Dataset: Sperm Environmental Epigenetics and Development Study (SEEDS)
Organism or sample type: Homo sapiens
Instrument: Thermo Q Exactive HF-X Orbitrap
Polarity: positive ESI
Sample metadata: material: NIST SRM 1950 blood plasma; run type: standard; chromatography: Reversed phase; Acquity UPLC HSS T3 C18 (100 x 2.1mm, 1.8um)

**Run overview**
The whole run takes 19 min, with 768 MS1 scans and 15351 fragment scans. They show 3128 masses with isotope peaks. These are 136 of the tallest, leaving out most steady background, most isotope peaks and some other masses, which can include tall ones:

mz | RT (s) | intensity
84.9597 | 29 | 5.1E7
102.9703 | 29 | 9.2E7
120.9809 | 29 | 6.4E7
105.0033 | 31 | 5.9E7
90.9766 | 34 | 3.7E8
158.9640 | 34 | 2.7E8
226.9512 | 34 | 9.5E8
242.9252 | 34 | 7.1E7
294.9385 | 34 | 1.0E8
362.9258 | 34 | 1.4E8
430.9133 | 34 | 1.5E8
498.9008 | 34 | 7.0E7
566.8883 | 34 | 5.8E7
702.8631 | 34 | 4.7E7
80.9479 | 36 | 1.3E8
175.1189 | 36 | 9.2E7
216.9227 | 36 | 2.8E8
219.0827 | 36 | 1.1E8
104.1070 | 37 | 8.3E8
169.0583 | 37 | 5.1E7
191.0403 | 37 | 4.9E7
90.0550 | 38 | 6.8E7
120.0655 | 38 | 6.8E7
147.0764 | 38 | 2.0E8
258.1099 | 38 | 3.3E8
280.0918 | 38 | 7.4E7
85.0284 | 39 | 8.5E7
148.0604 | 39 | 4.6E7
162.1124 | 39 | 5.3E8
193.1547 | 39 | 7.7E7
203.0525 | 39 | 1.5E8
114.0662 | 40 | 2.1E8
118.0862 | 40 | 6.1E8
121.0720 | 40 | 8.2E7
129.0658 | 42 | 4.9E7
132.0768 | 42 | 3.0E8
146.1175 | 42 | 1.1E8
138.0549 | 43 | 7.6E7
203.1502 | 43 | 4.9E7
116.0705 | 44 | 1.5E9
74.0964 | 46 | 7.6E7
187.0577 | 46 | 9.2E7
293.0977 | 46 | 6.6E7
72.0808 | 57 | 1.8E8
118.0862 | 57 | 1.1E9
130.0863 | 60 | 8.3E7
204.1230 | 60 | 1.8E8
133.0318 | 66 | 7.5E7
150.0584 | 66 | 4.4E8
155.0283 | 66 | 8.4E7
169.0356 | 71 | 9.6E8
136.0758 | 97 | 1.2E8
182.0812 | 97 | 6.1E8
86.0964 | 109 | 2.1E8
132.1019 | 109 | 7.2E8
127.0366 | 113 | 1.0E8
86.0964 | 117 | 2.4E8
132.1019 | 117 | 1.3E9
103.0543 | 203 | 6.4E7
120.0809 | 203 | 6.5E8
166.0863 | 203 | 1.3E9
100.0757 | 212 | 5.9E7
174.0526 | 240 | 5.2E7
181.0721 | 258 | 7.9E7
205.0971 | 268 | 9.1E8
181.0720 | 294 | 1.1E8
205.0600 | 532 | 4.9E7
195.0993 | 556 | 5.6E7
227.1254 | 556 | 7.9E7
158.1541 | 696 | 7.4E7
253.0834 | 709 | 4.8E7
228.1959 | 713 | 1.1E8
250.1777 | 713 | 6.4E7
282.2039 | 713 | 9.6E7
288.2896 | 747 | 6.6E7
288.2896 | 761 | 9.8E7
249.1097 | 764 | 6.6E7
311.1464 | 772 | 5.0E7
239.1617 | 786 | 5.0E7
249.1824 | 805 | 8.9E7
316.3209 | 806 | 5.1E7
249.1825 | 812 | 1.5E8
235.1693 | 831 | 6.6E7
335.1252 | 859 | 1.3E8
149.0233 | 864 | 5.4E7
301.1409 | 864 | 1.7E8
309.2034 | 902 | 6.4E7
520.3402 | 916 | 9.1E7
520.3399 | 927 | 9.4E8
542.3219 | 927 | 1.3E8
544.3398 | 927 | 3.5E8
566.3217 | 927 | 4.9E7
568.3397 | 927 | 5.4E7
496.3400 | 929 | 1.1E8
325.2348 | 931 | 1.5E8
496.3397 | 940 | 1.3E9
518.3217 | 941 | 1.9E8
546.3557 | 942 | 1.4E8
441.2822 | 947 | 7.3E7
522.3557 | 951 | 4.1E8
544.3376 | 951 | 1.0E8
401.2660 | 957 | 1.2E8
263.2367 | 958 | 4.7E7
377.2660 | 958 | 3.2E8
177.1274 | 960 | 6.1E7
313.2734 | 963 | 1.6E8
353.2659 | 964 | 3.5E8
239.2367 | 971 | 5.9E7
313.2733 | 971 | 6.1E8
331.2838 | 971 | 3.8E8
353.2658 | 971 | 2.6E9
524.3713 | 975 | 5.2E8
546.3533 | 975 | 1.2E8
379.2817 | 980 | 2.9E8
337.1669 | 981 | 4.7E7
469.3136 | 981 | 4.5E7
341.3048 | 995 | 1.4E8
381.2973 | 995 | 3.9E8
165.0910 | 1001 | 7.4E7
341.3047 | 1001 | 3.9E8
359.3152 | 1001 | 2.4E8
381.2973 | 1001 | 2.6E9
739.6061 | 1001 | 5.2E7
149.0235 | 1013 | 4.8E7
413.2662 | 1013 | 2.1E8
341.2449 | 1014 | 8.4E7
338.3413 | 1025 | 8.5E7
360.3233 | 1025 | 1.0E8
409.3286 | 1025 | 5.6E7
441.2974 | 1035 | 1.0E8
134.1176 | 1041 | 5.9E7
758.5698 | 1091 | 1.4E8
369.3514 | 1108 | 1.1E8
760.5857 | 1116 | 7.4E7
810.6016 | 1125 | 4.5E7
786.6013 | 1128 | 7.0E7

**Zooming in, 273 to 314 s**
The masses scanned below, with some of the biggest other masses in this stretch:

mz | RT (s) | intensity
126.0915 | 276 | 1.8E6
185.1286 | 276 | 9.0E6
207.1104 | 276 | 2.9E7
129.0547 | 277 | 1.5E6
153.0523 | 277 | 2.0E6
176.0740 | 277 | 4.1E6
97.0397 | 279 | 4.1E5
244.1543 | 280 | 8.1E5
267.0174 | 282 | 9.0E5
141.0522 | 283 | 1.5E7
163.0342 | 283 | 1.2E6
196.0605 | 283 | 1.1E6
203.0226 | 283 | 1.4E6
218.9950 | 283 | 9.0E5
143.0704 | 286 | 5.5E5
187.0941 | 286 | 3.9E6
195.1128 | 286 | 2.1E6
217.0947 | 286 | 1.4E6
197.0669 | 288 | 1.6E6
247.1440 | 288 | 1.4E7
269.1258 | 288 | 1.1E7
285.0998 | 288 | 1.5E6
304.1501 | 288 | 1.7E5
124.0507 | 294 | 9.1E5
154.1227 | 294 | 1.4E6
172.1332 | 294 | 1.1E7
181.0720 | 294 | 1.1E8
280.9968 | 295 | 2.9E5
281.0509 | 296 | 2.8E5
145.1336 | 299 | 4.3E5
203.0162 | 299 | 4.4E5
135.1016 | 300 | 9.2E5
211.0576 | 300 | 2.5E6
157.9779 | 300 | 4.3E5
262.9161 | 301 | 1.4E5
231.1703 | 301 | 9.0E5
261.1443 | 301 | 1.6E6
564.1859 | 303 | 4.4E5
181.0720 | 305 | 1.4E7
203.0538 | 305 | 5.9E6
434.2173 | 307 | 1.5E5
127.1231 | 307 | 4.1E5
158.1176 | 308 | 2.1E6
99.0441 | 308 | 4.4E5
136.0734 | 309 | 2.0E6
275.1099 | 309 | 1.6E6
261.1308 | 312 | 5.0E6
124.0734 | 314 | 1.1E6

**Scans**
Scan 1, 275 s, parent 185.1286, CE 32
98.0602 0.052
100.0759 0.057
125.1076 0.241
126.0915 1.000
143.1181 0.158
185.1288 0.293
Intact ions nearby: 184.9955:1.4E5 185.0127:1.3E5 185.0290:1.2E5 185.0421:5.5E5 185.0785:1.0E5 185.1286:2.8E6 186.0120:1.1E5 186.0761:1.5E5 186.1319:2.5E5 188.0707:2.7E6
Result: Ion formula C9H17N2O2+; adduct and structure open. Class: Pyrrolidines.
Annotated peaks:
  98.0602 C5H8NO+ (loss of C4H9NO)
  100.0759 C5H10NO+ (loss of C4H7NO)
  125.1076 C7H13N2+ (loss of C2H4O2)
  126.0915 C7H12NO+ (loss of C2H5NO)
  143.1181 C7H15N2O+ (loss of C2H2O)
  185.1288 C9H17N2O2+ precursor

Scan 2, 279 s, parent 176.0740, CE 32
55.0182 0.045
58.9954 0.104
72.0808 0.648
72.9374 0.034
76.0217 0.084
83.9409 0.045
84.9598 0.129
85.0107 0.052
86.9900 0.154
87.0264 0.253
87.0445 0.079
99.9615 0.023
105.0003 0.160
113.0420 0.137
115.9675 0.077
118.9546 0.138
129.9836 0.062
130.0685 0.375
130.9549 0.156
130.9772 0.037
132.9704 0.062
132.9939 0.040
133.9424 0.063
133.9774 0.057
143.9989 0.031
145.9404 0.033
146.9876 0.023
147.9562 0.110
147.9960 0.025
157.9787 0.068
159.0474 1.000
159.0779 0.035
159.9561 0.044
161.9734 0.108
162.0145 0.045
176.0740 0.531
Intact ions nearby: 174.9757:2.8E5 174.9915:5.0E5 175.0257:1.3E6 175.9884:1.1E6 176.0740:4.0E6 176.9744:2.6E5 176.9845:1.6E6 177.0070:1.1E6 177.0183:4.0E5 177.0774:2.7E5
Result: C7H14NO2S+; most likely C7H13NO2S as [M+H]+. No structure assigned. Class: Carboxylic acids and derivatives.
Possible structures for C7H13NO2S [M+H]+ (probability):
  0.06 2-propyl-1,3-thiazolidine-4-carboxylic acid, CCCC1NC(C(=O)O)CS1
  0.05 2-propan-2-yl-1,3-thiazolidine-4-carboxylic acid, CC(C)C1NC(C(=O)O)CS1
  0.89 none of these
Annotated peaks:
  55.0182 C3H3O+
  58.9954 C2H3S+
  72.0808 C4H10N+
  76.0217 C2H6NS+
  85.0107 C4H5S+ (loss of C3H9NO2)
  86.9900 C3H3OS+ (loss of C4H11NO)
  87.0264 C4H7S+ (loss of C3H7NO2)
  87.0445 C4H7O2+ (loss of C3H7NS)
  105.0003 C3H5O2S+ (loss of C4H9N)
  113.0420 C6H9S+ (loss of CH5NO2)
  130.0685 C6H12NS+ (loss of CH2O2)
  159.0474 C7H11O2S+ (loss of NH3)
  176.0740 C7H14NO2S+ precursor

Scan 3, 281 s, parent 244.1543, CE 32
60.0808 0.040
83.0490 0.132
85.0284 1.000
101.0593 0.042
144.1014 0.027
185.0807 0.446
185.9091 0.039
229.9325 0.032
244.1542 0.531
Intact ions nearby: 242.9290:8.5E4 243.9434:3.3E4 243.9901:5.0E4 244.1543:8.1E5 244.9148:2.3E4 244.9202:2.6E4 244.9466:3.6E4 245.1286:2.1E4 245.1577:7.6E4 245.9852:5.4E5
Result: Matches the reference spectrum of CAR 5:1: C12H22NO4, ion [M]+. Double-bond position and branching are not determined. Compound class: acylcarnitine.
Annotated peaks:
  60.0808 C3H10N+
  83.0490 C5H7O+
  85.0284 C4H5O2+
  101.0593 C5H9O2+
  144.1014 C7H14NO2+
  185.0807 C9H13O4+ (loss of C3H9N)
  244.1542 C12H22NO4+ precursor

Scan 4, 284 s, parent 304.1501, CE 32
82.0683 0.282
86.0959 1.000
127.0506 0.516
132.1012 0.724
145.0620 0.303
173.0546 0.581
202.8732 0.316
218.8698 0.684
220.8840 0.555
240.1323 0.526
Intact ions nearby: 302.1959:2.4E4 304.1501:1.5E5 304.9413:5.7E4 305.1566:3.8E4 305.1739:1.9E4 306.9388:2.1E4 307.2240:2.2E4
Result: C12H22N3O6+; most likely C12H21N3O6 as [M+H]+. No structure assigned.
Possible structures for C12H21N3O6 [M+H]+ (probability):
  0.07 Asp-Gly-Ile, CCC(C)C(NC(=O)CNC(=O)C(N)CC(=O)O)C(=O)O
  0.05 Asp-Gly-Leu, CC(C)CC(NC(=O)CNC(=O)C(N)CC(=O)O)C(=O)O
  0.03 Gly-Asp-Ile, CCC(C)C(NC(=O)C(CC(=O)O)NC(=O)CN)C(=O)O
  0.85 none of these
Annotated peaks:
  86.0959 C5H12N+
  127.0506 C5H7N2O2+
  132.1012 C6H14NO2+

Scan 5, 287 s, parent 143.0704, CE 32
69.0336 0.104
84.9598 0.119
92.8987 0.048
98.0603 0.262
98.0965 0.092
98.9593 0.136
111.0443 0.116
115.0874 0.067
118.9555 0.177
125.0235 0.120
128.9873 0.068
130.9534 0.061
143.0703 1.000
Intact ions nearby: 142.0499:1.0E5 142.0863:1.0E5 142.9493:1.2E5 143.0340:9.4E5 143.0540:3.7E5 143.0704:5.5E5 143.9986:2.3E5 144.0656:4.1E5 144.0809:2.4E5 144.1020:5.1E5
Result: Precursor loses CH4O to 111.0443. Small ions: 111.0443 C6H7O2+, 98.0603 C5H8NO+, 69.0336 C4H5O+. The spectrum may be mixed.

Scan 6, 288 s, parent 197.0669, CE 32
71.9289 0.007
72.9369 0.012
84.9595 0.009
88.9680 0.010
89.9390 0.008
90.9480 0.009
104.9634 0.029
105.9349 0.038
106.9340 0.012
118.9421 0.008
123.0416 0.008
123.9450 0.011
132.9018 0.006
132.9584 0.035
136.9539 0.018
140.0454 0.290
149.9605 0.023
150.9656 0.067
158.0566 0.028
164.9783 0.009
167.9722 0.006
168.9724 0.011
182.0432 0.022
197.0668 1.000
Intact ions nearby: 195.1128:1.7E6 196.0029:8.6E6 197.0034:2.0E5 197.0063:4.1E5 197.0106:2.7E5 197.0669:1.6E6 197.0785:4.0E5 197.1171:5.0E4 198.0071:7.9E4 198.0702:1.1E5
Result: C7H9N4O3+; most likely C7H8N4O3 as [M+H]+. No structure assigned. Class: Imidazopyrimidines.
Possible structures for C7H8N4O3 [M+H]+ (probability):
  0.44 1,7-dimethyluric acid, Cn1c(=O)[nH]c2[nH]c(=O)n(C)c2c1=O
  0.08 Cn1c(=O)c2c(ncn2C)n(O)c1=O (in silico)
  0.48 none of these
Annotated peaks:
  140.0454 C5H6N3O2+ (loss of C2H3NO)
  158.0566 C5H8N3O3+ (loss of C2HN)
  197.0668 C7H9N4O3+ precursor

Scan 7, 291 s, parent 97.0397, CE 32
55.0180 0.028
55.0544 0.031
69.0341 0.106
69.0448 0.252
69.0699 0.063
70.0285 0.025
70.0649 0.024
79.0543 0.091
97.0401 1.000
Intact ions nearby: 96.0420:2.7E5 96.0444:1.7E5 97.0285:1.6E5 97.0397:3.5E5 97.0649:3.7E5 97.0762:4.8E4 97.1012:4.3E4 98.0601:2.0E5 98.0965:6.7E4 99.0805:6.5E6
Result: C4H5N2O+; most likely C4H4N2O as [M+H]+. No structure assigned.
Possible structures for C4H4N2O [M+H]+ (probability):
  0.46 1H-imidazole-5-carbaldehyde, O=Cc1cnc[nH]1
  0.54 none of these
Annotated peaks:
  55.0180 C3H3O+ (loss of CH2N2)
  69.0448 C3H5N2+ (loss of CO)
  70.0285 C3H4NO+ (loss of HCN)
  97.0401 C4H5N2O+ precursor

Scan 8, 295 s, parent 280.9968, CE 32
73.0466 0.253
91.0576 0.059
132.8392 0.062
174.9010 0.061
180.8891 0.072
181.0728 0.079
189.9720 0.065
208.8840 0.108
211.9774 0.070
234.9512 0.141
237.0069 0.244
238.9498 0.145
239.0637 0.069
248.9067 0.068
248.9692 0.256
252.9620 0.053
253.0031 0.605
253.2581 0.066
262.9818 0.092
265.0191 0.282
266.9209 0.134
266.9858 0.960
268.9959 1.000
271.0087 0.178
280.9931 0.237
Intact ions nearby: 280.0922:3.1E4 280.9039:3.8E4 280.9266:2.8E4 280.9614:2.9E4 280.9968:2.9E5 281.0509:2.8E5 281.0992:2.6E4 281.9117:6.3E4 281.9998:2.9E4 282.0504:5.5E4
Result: Precursor loses CO to 253.0031. The spectrum may be mixed.

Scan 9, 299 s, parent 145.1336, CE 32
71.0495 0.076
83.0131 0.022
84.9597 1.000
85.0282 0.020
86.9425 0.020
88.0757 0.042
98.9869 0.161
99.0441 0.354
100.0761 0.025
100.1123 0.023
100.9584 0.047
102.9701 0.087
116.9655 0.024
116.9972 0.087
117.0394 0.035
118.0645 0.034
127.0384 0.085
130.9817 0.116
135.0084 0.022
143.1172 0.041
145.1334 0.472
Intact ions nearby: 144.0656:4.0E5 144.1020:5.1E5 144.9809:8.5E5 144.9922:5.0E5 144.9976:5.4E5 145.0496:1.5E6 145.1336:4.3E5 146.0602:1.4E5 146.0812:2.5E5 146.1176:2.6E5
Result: Best ion formula, uncertain: C7H17N2O+. Much of the strong signal is not assigned to this ion. The spectrum may be mixed.

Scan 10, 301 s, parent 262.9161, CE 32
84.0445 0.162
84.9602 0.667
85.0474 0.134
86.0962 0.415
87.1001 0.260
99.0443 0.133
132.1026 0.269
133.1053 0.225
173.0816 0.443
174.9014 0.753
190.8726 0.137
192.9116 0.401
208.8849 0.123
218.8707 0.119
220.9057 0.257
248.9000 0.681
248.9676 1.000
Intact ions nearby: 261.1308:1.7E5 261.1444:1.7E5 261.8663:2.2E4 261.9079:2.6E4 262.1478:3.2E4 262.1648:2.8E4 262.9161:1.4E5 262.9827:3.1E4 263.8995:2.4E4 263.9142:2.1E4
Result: Likely inorganic or metal-containing ion.

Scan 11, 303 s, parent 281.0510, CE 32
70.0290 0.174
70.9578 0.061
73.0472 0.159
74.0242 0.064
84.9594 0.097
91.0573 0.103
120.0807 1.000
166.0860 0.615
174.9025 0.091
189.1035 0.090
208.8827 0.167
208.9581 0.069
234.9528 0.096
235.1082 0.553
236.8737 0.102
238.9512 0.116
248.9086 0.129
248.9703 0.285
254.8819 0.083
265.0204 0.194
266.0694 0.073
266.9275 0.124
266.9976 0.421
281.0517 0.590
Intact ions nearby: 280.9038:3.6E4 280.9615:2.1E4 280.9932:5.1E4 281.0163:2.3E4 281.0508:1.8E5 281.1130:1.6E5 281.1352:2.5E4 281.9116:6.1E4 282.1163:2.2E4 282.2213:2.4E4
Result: Likely siloxane background ion. This scan alone may not settle the call. The spectrum may be mixed.

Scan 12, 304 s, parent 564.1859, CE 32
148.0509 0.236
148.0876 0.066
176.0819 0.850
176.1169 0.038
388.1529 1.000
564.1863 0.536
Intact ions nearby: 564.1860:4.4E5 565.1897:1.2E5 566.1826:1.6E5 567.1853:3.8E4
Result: C25H31ClN5O8+; most likely C25H30ClN5O8 as [M+H]+. No structure assigned. Class: Diazinanes.
Possible structures for C25H30ClN5O8 [M+H]+ (probability):
  0.21 O=C(O)C1OC(Oc2ccc(N3CCN(CCCn4nc5ccccn5c4=O)CC3)cc2Cl)C(O)C(O)C1O (in silico)
  0.79 none of these
Annotated peaks:
  148.0509 C7H6N3O+
  148.0876 C8H10N3+
  176.0819 C9H10N3O+
  564.1863 C25H31ClN5O8+ precursor

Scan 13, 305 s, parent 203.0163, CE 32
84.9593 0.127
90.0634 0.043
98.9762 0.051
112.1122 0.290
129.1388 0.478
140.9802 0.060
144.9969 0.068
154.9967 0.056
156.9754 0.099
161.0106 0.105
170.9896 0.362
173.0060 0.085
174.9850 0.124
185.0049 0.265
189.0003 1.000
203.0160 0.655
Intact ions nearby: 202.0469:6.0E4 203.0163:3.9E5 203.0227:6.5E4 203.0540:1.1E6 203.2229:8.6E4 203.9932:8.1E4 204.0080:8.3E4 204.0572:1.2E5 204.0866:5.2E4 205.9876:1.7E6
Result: Ion formula C5H8NaO7+; adduct and structure open.
Annotated peaks:
  140.9802 C3H2NaO5+ (loss of C2H6O2)
  156.9754 C3H2NaO6+ (loss of C2H6O)
  170.9896 C4H4NaO6+ (loss of CH4O)
  173.0060 C4H6NaO6+ (loss of CH2O)
  185.0049 C5H6NaO6+ (loss of H2O)
  189.0003 C4H6NaO7+ (loss of CH2)
  203.0160 C5H8NaO7+ precursor

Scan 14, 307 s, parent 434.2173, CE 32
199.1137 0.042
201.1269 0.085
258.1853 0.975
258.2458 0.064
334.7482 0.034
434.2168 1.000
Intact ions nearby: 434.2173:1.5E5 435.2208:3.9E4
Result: C23H32NO7+; most likely C23H31NO7 as [M+H]+. No structure assigned. Class: Morphinans.
Possible structures for C23H31NO7 [M+H]+ (probability):
  0.45 dextrorphan O-glucuronide, CN1CCC23CCCCC2C1Cc1ccc(OC2OC(C(=O)O)C(O)C(O)C2O)cc13
  0.04 CN1CCC23CCC1CC2CCc1ccc(OC2OC(C(=O)O)C(O)C(O)C2O)cc13
  0.51 none of these
Annotated peaks:
  201.1269 C14H17O+
  258.1853 C17H24NO+
  434.2168 C23H32NO7+ precursor

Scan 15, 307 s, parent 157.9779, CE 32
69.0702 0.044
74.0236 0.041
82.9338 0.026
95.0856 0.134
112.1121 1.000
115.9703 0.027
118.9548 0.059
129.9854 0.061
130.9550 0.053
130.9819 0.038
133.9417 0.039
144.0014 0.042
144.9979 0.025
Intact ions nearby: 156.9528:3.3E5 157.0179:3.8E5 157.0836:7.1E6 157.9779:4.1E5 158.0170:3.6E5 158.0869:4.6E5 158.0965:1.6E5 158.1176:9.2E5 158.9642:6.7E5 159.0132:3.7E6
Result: Likely inorganic or metal-containing ion. This scan alone may not settle the call. The spectrum may be mixed.

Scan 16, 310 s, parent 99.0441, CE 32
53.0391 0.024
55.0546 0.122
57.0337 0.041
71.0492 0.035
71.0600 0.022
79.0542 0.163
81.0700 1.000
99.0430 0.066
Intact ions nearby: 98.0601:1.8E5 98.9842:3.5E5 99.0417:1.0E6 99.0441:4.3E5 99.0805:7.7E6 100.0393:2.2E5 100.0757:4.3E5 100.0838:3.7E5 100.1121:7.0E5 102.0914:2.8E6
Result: C5H7O2+; most likely C5H6O2 as [M+H]+. No structure assigned. The spectrum may be mixed.

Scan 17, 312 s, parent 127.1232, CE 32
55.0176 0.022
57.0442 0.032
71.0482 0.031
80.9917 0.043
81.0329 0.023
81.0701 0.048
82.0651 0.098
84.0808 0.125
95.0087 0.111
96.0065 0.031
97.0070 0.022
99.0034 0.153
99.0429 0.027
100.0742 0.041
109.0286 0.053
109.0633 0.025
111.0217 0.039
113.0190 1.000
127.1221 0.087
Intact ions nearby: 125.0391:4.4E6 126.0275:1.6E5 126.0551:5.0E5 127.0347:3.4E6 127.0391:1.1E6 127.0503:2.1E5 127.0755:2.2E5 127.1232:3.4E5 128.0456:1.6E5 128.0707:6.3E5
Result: Best ion formula, uncertain: C7H15N2+. The call may need more than this one scan. Much of the strong signal is not assigned to this ion. The spectrum may be mixed.

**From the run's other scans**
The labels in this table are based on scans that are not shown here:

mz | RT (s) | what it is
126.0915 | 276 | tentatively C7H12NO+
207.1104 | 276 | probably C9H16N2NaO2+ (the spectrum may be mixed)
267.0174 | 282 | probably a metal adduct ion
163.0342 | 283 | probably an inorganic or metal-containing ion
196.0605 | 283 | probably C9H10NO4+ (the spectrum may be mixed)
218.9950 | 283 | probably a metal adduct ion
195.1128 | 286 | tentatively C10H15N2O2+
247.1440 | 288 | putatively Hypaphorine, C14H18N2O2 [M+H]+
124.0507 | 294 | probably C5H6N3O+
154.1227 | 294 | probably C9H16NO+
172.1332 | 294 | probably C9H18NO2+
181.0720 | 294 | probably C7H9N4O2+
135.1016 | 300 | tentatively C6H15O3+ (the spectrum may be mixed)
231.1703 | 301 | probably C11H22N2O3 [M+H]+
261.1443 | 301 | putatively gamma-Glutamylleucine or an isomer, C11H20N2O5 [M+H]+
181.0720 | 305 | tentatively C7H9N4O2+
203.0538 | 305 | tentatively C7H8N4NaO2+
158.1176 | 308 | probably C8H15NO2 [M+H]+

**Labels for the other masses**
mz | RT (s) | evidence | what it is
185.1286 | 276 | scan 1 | C9H17N2O2+
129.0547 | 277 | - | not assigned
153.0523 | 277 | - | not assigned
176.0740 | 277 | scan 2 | probably C7H13NO2S [M+H]+
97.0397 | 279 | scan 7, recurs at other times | probably C4H4N2O [M+H]+ (perhaps background, or a peak's tail)
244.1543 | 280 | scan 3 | putatively CAR 5:1, C12H22NO4 [M]+
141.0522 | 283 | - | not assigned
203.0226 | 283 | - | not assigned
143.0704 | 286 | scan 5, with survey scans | probably an isotope peak of 140.0683
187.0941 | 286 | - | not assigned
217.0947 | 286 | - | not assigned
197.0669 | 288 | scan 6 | probably C7H8N4O3 [M+H]+
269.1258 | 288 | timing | probably [M+Na]+ of the molecule that gives 247.1440 (putatively Hypaphorine)
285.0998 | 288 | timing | probably [M+K]+ of the molecule that gives 247.1440 (putatively Hypaphorine)
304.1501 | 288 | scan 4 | probably C12H21N3O6 [M+H]+
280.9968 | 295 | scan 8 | not assigned
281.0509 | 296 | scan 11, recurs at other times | probably a siloxane background ion (perhaps background, or a peak's tail)
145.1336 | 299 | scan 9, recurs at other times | tentatively C7H17N2O+ (the spectrum may be mixed) (perhaps background, or a peak's tail)
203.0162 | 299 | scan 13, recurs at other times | C5H8NaO7+ (perhaps background, or a peak's tail)
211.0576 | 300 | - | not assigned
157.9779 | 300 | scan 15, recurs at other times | probably an inorganic or metal-containing ion (perhaps background, or a peak's tail)
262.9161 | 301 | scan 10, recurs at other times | probably an inorganic or metal-containing ion (perhaps background, or a peak's tail)
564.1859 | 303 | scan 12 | probably C25H30ClN5O8 [M+H]+
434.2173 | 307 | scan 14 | probably C23H31NO7 [M+H]+
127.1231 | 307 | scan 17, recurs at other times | tentatively C7H15N2+ (the spectrum may be mixed) (perhaps background, or a peak's tail)
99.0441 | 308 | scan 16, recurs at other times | probably C5H6O2 [M+H]+ (the spectrum may be mixed) (perhaps background, or a peak's tail)
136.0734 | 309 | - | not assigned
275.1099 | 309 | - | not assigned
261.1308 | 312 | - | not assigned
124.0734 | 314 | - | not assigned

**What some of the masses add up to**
- At 288 s, 3 masses probably come from one molecule, putatively Hypaphorine (C14H18N2O2): 247.1440 [M+H]+, 269.1258 [M+Na]+ and 285.0998 [M+K]+.